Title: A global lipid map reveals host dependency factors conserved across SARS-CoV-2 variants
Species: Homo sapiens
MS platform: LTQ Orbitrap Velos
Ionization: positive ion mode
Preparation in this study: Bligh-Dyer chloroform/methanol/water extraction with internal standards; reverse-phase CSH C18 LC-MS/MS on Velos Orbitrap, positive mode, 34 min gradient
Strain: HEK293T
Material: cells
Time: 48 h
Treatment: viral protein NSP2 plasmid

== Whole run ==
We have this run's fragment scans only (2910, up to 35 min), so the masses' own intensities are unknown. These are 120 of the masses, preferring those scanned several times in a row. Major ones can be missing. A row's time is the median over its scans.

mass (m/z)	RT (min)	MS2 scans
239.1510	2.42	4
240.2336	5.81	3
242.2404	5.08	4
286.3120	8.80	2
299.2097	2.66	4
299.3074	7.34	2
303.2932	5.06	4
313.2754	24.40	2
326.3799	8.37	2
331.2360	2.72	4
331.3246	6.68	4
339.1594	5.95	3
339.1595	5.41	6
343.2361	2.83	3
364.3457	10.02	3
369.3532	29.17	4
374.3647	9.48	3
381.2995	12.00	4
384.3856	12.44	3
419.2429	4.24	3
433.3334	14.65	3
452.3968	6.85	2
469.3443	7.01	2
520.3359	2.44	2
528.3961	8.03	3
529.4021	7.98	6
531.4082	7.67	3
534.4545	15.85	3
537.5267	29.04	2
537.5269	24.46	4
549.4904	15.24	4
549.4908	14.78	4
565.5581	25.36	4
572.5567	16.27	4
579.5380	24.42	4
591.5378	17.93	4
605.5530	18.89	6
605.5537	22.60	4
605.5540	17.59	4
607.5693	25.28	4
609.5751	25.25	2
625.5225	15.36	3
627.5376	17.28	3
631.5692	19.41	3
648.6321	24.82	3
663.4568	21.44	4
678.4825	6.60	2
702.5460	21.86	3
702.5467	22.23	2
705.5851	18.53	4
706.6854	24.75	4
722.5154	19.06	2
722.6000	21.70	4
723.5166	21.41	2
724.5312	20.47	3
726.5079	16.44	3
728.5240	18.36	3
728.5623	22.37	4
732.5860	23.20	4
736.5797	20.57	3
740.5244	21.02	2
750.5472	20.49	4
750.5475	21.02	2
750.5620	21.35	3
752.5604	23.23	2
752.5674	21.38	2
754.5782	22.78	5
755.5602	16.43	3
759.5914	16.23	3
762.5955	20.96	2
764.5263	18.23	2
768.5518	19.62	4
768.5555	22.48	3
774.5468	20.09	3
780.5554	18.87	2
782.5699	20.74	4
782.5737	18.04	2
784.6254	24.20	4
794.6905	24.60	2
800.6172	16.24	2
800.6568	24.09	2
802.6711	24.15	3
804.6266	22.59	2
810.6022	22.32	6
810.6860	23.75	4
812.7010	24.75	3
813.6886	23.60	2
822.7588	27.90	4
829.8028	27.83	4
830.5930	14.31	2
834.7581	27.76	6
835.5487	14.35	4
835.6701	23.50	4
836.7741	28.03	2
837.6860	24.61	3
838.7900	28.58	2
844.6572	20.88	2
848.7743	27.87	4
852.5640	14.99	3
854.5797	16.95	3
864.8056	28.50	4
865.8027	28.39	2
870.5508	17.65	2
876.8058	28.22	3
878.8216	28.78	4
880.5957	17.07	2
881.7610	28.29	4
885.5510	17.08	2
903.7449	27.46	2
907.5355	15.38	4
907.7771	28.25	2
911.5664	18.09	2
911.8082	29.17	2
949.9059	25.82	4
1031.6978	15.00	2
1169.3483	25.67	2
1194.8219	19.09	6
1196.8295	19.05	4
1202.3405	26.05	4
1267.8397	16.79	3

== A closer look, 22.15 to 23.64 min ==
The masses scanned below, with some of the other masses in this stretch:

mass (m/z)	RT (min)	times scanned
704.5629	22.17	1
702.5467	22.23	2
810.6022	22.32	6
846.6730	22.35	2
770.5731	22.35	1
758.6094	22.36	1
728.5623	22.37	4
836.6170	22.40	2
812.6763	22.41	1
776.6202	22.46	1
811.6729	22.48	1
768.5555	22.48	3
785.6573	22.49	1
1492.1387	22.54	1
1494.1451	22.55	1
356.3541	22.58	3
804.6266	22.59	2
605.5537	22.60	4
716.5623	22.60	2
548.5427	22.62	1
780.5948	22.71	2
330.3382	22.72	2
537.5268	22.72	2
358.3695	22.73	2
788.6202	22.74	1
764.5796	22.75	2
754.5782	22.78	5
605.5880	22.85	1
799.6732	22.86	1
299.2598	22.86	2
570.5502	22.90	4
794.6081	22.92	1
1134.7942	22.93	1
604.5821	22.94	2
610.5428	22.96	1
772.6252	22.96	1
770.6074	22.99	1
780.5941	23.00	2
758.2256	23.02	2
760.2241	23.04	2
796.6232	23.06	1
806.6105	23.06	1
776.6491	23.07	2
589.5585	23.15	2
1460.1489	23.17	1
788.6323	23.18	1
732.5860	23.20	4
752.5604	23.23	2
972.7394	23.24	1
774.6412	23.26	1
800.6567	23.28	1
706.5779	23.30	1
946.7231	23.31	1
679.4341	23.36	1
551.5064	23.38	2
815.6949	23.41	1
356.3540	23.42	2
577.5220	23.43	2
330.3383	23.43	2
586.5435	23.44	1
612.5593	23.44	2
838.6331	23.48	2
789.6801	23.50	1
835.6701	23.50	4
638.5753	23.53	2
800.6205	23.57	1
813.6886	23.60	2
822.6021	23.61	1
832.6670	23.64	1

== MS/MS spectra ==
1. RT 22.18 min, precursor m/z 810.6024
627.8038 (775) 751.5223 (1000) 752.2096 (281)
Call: Composition C44H86NNaO8P+; not identified further. This scan alone may not settle the call. Much of the strong signal is not assigned to this ion.

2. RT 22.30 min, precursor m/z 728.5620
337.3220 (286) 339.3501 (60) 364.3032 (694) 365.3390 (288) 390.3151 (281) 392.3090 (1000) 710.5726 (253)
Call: Best ion formula, uncertain: C41H79NO7P+. This scan alone may not settle the call.

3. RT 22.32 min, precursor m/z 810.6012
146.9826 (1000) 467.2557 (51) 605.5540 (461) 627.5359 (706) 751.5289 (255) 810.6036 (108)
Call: Best ion formula, uncertain: C44H86NNaO8P+. This scan alone may not settle the call. Confidence 0.89.
Fragment ions:
- 146.9826: C2H5NaO4P+
- 467.2557: C23H41NaO6P+
- 605.5540: C39H73O4+
- 751.5289: C41H77NaO8P+ (loss of C3H9N)
- 810.6036: C44H86NNaO8P+ precursor

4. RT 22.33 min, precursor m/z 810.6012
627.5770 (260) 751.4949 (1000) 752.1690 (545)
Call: Composition C44H86NNaO8P+; not identified further. This scan alone may not settle the call. Much of the strong signal is not assigned to this ion.

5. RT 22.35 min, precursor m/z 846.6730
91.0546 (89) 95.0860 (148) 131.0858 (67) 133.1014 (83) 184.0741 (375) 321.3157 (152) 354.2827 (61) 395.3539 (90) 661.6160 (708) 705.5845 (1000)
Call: Small ions: 133.1014 C10H13+, 131.0858 C10H11+, 95.0860 C7H11+, 91.0546 C7H7+. Formula: undetermined. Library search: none.

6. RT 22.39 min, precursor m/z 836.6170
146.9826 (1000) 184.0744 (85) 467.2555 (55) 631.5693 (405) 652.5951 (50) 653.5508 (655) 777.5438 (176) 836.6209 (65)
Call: Likely formula C46H88NO8P ([M+Na]+, ion C46H88NNaO8P+). Confidence 0.81. Class: Glycerophospholipids. This scan alone may not settle the call.
Fragment ions:
- 146.9826: C2H5NaO4P+
- 467.2555: C23H41NaO6P+
- 631.5693: C41H75O4+
- 777.5438: C43H79NaO8P+ (loss of C3H9N)
- 836.6209: C46H88NNaO8P+ precursor

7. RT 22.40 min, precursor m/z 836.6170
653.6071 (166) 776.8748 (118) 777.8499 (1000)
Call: Best ion formula, uncertain: C46H88NNaO8P+. This scan alone may not settle the call. Much of the strong signal is not assigned to this ion.

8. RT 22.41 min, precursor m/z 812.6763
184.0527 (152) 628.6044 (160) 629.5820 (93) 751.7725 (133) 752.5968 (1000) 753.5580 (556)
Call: A weak lead: SM 42:3;O2, C47H91N2O6P, [M+H]+. The selected precursor is its M+1 isotope peak. Confidence 0.64.

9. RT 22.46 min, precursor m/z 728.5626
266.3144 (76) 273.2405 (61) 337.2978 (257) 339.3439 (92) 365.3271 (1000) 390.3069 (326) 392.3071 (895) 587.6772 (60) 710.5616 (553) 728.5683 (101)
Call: Composition C41H79NO7P+; not identified further. This scan alone may not settle the call.

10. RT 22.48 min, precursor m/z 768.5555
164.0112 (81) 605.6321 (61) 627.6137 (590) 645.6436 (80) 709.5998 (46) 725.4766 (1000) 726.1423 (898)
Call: Composition C41H80NNaO8P+; not identified further. This scan alone may not settle the call. Much of the strong signal is not assigned to this ion.

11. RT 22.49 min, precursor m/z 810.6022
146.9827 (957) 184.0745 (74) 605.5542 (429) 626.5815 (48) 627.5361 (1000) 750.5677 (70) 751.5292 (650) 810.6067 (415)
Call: Likely the lipid PC 36:1 (C44H86NO8P, [M+Na]+). This scan alone may not settle the call. Confidence 0.76.
Fragment ions:
- 146.9827: C2H5NaO4P+
- 605.5542: C39H73O4+
- 751.5292: C41H77NaO8P+ (loss of C3H9N)
- 810.6067: C44H86NNaO8P+ precursor

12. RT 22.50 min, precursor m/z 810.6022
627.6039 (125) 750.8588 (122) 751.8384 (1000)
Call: Best ion formula, uncertain: C44H86NNaO8P+. This scan alone may not settle the call. Much of the strong signal is not assigned to this ion.

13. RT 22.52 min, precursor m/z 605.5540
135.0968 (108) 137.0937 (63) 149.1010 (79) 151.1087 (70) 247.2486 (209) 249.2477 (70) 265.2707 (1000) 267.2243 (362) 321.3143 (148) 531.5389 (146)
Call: Best ion formula, uncertain: C39H73O4+. This scan alone may not settle the call. Much of the strong signal is not assigned to this ion.

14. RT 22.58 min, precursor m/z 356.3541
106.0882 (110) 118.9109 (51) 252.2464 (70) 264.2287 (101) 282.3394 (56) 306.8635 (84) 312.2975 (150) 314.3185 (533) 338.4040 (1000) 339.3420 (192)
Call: Composition C22H46NO2+; not identified further. Much of the strong signal is not assigned to this ion.

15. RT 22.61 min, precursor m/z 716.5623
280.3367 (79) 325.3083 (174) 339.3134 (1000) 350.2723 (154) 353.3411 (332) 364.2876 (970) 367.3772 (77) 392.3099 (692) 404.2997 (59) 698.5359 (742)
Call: Best ion formula, uncertain: C40H79NO7P+. This scan alone may not settle the call.

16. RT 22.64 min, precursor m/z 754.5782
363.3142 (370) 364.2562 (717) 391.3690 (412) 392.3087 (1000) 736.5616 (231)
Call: Best ion formula, uncertain: C43H81NO7P+. Confidence 0.63.
Fragment ions:
- 363.3142: C23H41NO2+•

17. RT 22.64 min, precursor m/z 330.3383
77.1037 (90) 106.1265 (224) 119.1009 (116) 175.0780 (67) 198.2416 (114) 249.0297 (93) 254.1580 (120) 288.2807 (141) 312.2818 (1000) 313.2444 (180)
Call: Best ion formula, uncertain: C20H44NO2+. Much of the strong signal is not assigned to this ion.

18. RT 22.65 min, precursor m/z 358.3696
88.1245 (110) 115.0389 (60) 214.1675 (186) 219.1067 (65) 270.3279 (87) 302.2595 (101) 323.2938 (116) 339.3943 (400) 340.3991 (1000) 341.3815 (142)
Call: Best ion formula, uncertain: C22H48NO2+.

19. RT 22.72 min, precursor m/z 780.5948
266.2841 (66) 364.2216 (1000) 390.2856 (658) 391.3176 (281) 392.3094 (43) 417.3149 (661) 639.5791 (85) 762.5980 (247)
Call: A weak lead: PE O-40:5, C45H82NO7P, [M+H]+. Confidence 0.58.
Fragment ions:
- 417.3149: C23H46O4P+

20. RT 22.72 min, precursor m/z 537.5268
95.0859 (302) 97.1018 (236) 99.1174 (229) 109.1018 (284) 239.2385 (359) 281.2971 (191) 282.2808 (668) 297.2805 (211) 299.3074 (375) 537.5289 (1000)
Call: Small ions: 109.1018 C8H13+, 99.1174 C7H15+, 97.1018 C7H13+, 95.0859 C7H11+. Formula: undetermined. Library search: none.

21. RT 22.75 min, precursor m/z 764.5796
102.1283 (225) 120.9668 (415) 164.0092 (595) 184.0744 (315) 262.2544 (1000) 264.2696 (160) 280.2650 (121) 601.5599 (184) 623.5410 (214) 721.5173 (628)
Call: Small ions: 102.1283 C6H16N+. Formula: undetermined. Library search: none.

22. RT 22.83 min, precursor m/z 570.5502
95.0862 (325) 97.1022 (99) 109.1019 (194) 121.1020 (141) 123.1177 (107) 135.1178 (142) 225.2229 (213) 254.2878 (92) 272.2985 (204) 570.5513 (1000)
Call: Best ion formula, uncertain: C35H72NO4+. This scan alone may not settle the call. Confidence 0.52.
Fragment ions:
- 95.0862: C7H11+
- 97.1022: C7H13+
- 109.1019: C8H13+
- 121.1020: C9H13+
- 123.1177: C9H15+
- 135.1178: C10H15+
- 225.2229: C15H29O+
- 570.5513: C35H72NO4+ precursor

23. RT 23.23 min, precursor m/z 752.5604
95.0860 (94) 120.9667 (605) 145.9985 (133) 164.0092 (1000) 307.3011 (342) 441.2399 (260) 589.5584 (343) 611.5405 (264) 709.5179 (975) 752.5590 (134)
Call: Likely formula C41H80NO7P ([M+Na]+, ion C41H80NNaO7P+). Confidence 0.77. Class: Glycerophospholipids. This scan alone may not settle the call.
Fragment ions:
- 95.0860: C7H11+
- 145.9985: C2H6NNaO3P+
- 164.0092: C2H8NNaO4P+
- 307.3011: C21H39O+
- 441.2399: C21H39NaO6P+
- 589.5584: C39H73O3+
- 611.5405: C39H72NaO3+
- 709.5179: C39H75NaO7P+ (loss of C2H5N)
- 752.5590: C41H80NNaO7P+ precursor

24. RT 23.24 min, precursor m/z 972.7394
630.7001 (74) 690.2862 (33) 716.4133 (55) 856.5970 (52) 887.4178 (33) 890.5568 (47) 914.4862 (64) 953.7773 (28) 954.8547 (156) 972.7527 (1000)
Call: Best ion formula, uncertain: C54H102NO13+. This scan alone may not settle the call.

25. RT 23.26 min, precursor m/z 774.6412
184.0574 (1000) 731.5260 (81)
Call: Best ion formula, uncertain: C44H89NO7P+. This scan alone may not settle the call.

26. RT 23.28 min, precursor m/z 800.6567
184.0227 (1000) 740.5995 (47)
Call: Best ion formula, uncertain: C46H91NO7P+. This scan alone may not settle the call.

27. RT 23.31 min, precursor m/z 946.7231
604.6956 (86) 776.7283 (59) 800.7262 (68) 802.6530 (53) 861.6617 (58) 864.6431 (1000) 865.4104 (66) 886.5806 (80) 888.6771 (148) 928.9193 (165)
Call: A weak lead: Hex2Cer 40:1;O2, C52H99NO13, [M+H]+. This scan alone may not settle the call. Confidence 0.69.
Fragment ions:
- 864.6431: C46H90NO13+ (loss of C6H10)

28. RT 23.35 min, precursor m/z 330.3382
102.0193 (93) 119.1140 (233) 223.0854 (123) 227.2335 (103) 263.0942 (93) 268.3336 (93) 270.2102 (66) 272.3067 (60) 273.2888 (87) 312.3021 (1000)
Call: Best ion formula, uncertain: C20H44NO2+.

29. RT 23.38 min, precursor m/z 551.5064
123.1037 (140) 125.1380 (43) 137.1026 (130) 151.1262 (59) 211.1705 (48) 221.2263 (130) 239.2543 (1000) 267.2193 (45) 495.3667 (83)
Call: Composition C35H67O4+; not identified further. This scan alone may not settle the call. Much of the strong signal is not assigned to this ion.

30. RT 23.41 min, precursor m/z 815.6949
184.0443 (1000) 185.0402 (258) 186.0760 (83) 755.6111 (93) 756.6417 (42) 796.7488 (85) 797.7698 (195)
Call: A weak lead: SM 42:2;O2, C47H93N2O6P, [M+H]+. The selected precursor is its M+2 isotope peak. Confidence 0.52.

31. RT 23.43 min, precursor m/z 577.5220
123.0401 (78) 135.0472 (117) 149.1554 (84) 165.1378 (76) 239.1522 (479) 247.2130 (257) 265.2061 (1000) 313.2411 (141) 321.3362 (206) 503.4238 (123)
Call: Best ion formula, uncertain: C37H69O4+. This scan alone may not settle the call. Much of the strong signal is not assigned to this ion.

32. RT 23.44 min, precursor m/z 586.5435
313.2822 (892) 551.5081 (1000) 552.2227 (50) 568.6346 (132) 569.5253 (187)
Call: Composition C35H72NO5+; not identified further. This scan alone may not settle the call.

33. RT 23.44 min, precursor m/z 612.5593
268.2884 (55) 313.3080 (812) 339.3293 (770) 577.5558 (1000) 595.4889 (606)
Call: Best ion formula, uncertain: C37H74NO5+. Much of the strong signal is not assigned to this ion.

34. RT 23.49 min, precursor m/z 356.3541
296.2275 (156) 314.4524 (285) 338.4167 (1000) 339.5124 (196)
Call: Composition C22H46NO2+; not identified further. This scan alone may not settle the call. Much of the strong signal is not assigned to this ion.

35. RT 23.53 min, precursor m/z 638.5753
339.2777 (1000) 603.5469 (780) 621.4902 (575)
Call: Best ion formula, uncertain: C39H76NO5+.

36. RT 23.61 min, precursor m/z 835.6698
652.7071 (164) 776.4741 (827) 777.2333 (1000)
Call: Composition C47H93N2NaO6P+; not identified further. This scan alone may not settle the call. Much of the strong signal is not assigned to this ion.

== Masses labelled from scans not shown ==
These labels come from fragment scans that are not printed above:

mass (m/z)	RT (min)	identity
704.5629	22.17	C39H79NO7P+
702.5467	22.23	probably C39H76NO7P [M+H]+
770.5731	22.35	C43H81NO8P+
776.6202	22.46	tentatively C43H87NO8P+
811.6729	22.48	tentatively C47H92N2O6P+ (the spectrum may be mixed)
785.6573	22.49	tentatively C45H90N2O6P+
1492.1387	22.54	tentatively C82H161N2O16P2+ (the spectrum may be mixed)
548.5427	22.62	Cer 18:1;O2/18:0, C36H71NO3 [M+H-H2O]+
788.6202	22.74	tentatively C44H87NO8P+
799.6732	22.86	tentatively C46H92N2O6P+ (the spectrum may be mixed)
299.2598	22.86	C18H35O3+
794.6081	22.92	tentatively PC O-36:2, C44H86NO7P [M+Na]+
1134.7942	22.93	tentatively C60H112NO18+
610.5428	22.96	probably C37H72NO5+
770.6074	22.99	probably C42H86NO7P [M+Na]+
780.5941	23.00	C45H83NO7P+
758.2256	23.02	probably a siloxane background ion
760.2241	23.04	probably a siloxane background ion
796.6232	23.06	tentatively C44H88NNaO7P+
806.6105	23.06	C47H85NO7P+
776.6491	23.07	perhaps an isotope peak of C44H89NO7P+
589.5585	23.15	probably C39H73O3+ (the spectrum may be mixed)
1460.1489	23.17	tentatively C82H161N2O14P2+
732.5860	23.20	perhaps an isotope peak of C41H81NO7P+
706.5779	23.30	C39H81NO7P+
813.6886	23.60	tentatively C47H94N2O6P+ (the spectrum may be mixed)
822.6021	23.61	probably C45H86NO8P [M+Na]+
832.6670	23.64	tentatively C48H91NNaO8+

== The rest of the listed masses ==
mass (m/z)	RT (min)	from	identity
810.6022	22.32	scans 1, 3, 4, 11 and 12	likely PC 36:1, C44H86NO8P [M+Na]+
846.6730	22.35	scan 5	unlabelled
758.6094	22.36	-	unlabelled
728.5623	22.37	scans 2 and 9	tentatively C41H79NO7P+
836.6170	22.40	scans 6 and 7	probably C46H88NO8P [M+Na]+
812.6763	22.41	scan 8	perhaps an isotope peak of C47H92N2O6P+
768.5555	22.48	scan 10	probably C41H80NNaO8P+ (the spectrum may be mixed)
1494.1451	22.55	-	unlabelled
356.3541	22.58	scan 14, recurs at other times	probably C22H46NO2+ (the spectrum may be mixed) (perhaps background, or a peak's tail)
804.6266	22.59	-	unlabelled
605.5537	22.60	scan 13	tentatively C39H73O4+ (the spectrum may be mixed)
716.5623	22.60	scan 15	tentatively C40H79NO7P+
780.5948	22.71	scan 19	tentatively PE O-40:5, C45H82NO7P [M+H]+
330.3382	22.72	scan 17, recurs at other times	tentatively C20H44NO2+ (the spectrum may be mixed) (perhaps background, or a peak's tail)
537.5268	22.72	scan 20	unlabelled
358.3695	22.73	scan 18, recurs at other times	tentatively C22H48NO2+ (perhaps background, or a peak's tail)
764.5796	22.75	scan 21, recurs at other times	unlabelled (perhaps background, or a peak's tail)
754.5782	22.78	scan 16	tentatively C43H81NO7P+
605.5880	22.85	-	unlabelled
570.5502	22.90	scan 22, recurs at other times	tentatively C35H72NO4+ (perhaps background, or a peak's tail)
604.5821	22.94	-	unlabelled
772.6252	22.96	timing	probably [M+H]+ of the molecule that gives 794.6081 (tentatively PC O-36:2)
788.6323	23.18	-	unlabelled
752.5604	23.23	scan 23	probably C41H80NO7P [M+Na]+
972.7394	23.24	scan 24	tentatively C54H102NO13+
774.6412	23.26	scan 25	tentatively C44H89NO7P+
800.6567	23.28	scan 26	tentatively C46H91NO7P+
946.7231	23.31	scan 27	tentatively Hex2Cer 40:1;O2, C52H99NO13 [M+H]+
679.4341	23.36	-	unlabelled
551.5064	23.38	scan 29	probably C35H67O4+ (the spectrum may be mixed)
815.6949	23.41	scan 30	perhaps an isotope peak of C47H94N2O6P+
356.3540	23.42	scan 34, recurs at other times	probably C22H46NO2+ (the spectrum may be mixed) (perhaps background, or a peak's tail)
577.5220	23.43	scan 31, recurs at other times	tentatively C37H69O4+ (the spectrum may be mixed) (perhaps background, or a peak's tail)
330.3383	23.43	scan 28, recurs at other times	tentatively C20H44NO2+ (perhaps background, or a peak's tail)
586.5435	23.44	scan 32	probably C35H72NO5+
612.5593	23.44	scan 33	tentatively C37H74NO5+ (the spectrum may be mixed)
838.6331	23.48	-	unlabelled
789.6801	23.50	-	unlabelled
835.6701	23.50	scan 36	probably C47H93N2NaO6P+ (the spectrum may be mixed)
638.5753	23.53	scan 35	tentatively C39H76NO5+
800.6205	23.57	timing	probably [M+H]+ of the molecule that gives 822.6021 (C45H86NO8P)

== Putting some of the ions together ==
- At 22.92 min, 2 masses probably come from one molecule, tentatively PC O-36:2 (C44H86NO7P): 794.6081 [M+Na]+ and 772.6252 [M+H]+.
- At 23.61 min, 2 masses probably come from one molecule, C45H86NO8P: 822.6021 [M+Na]+ and 800.6205 [M+H]+.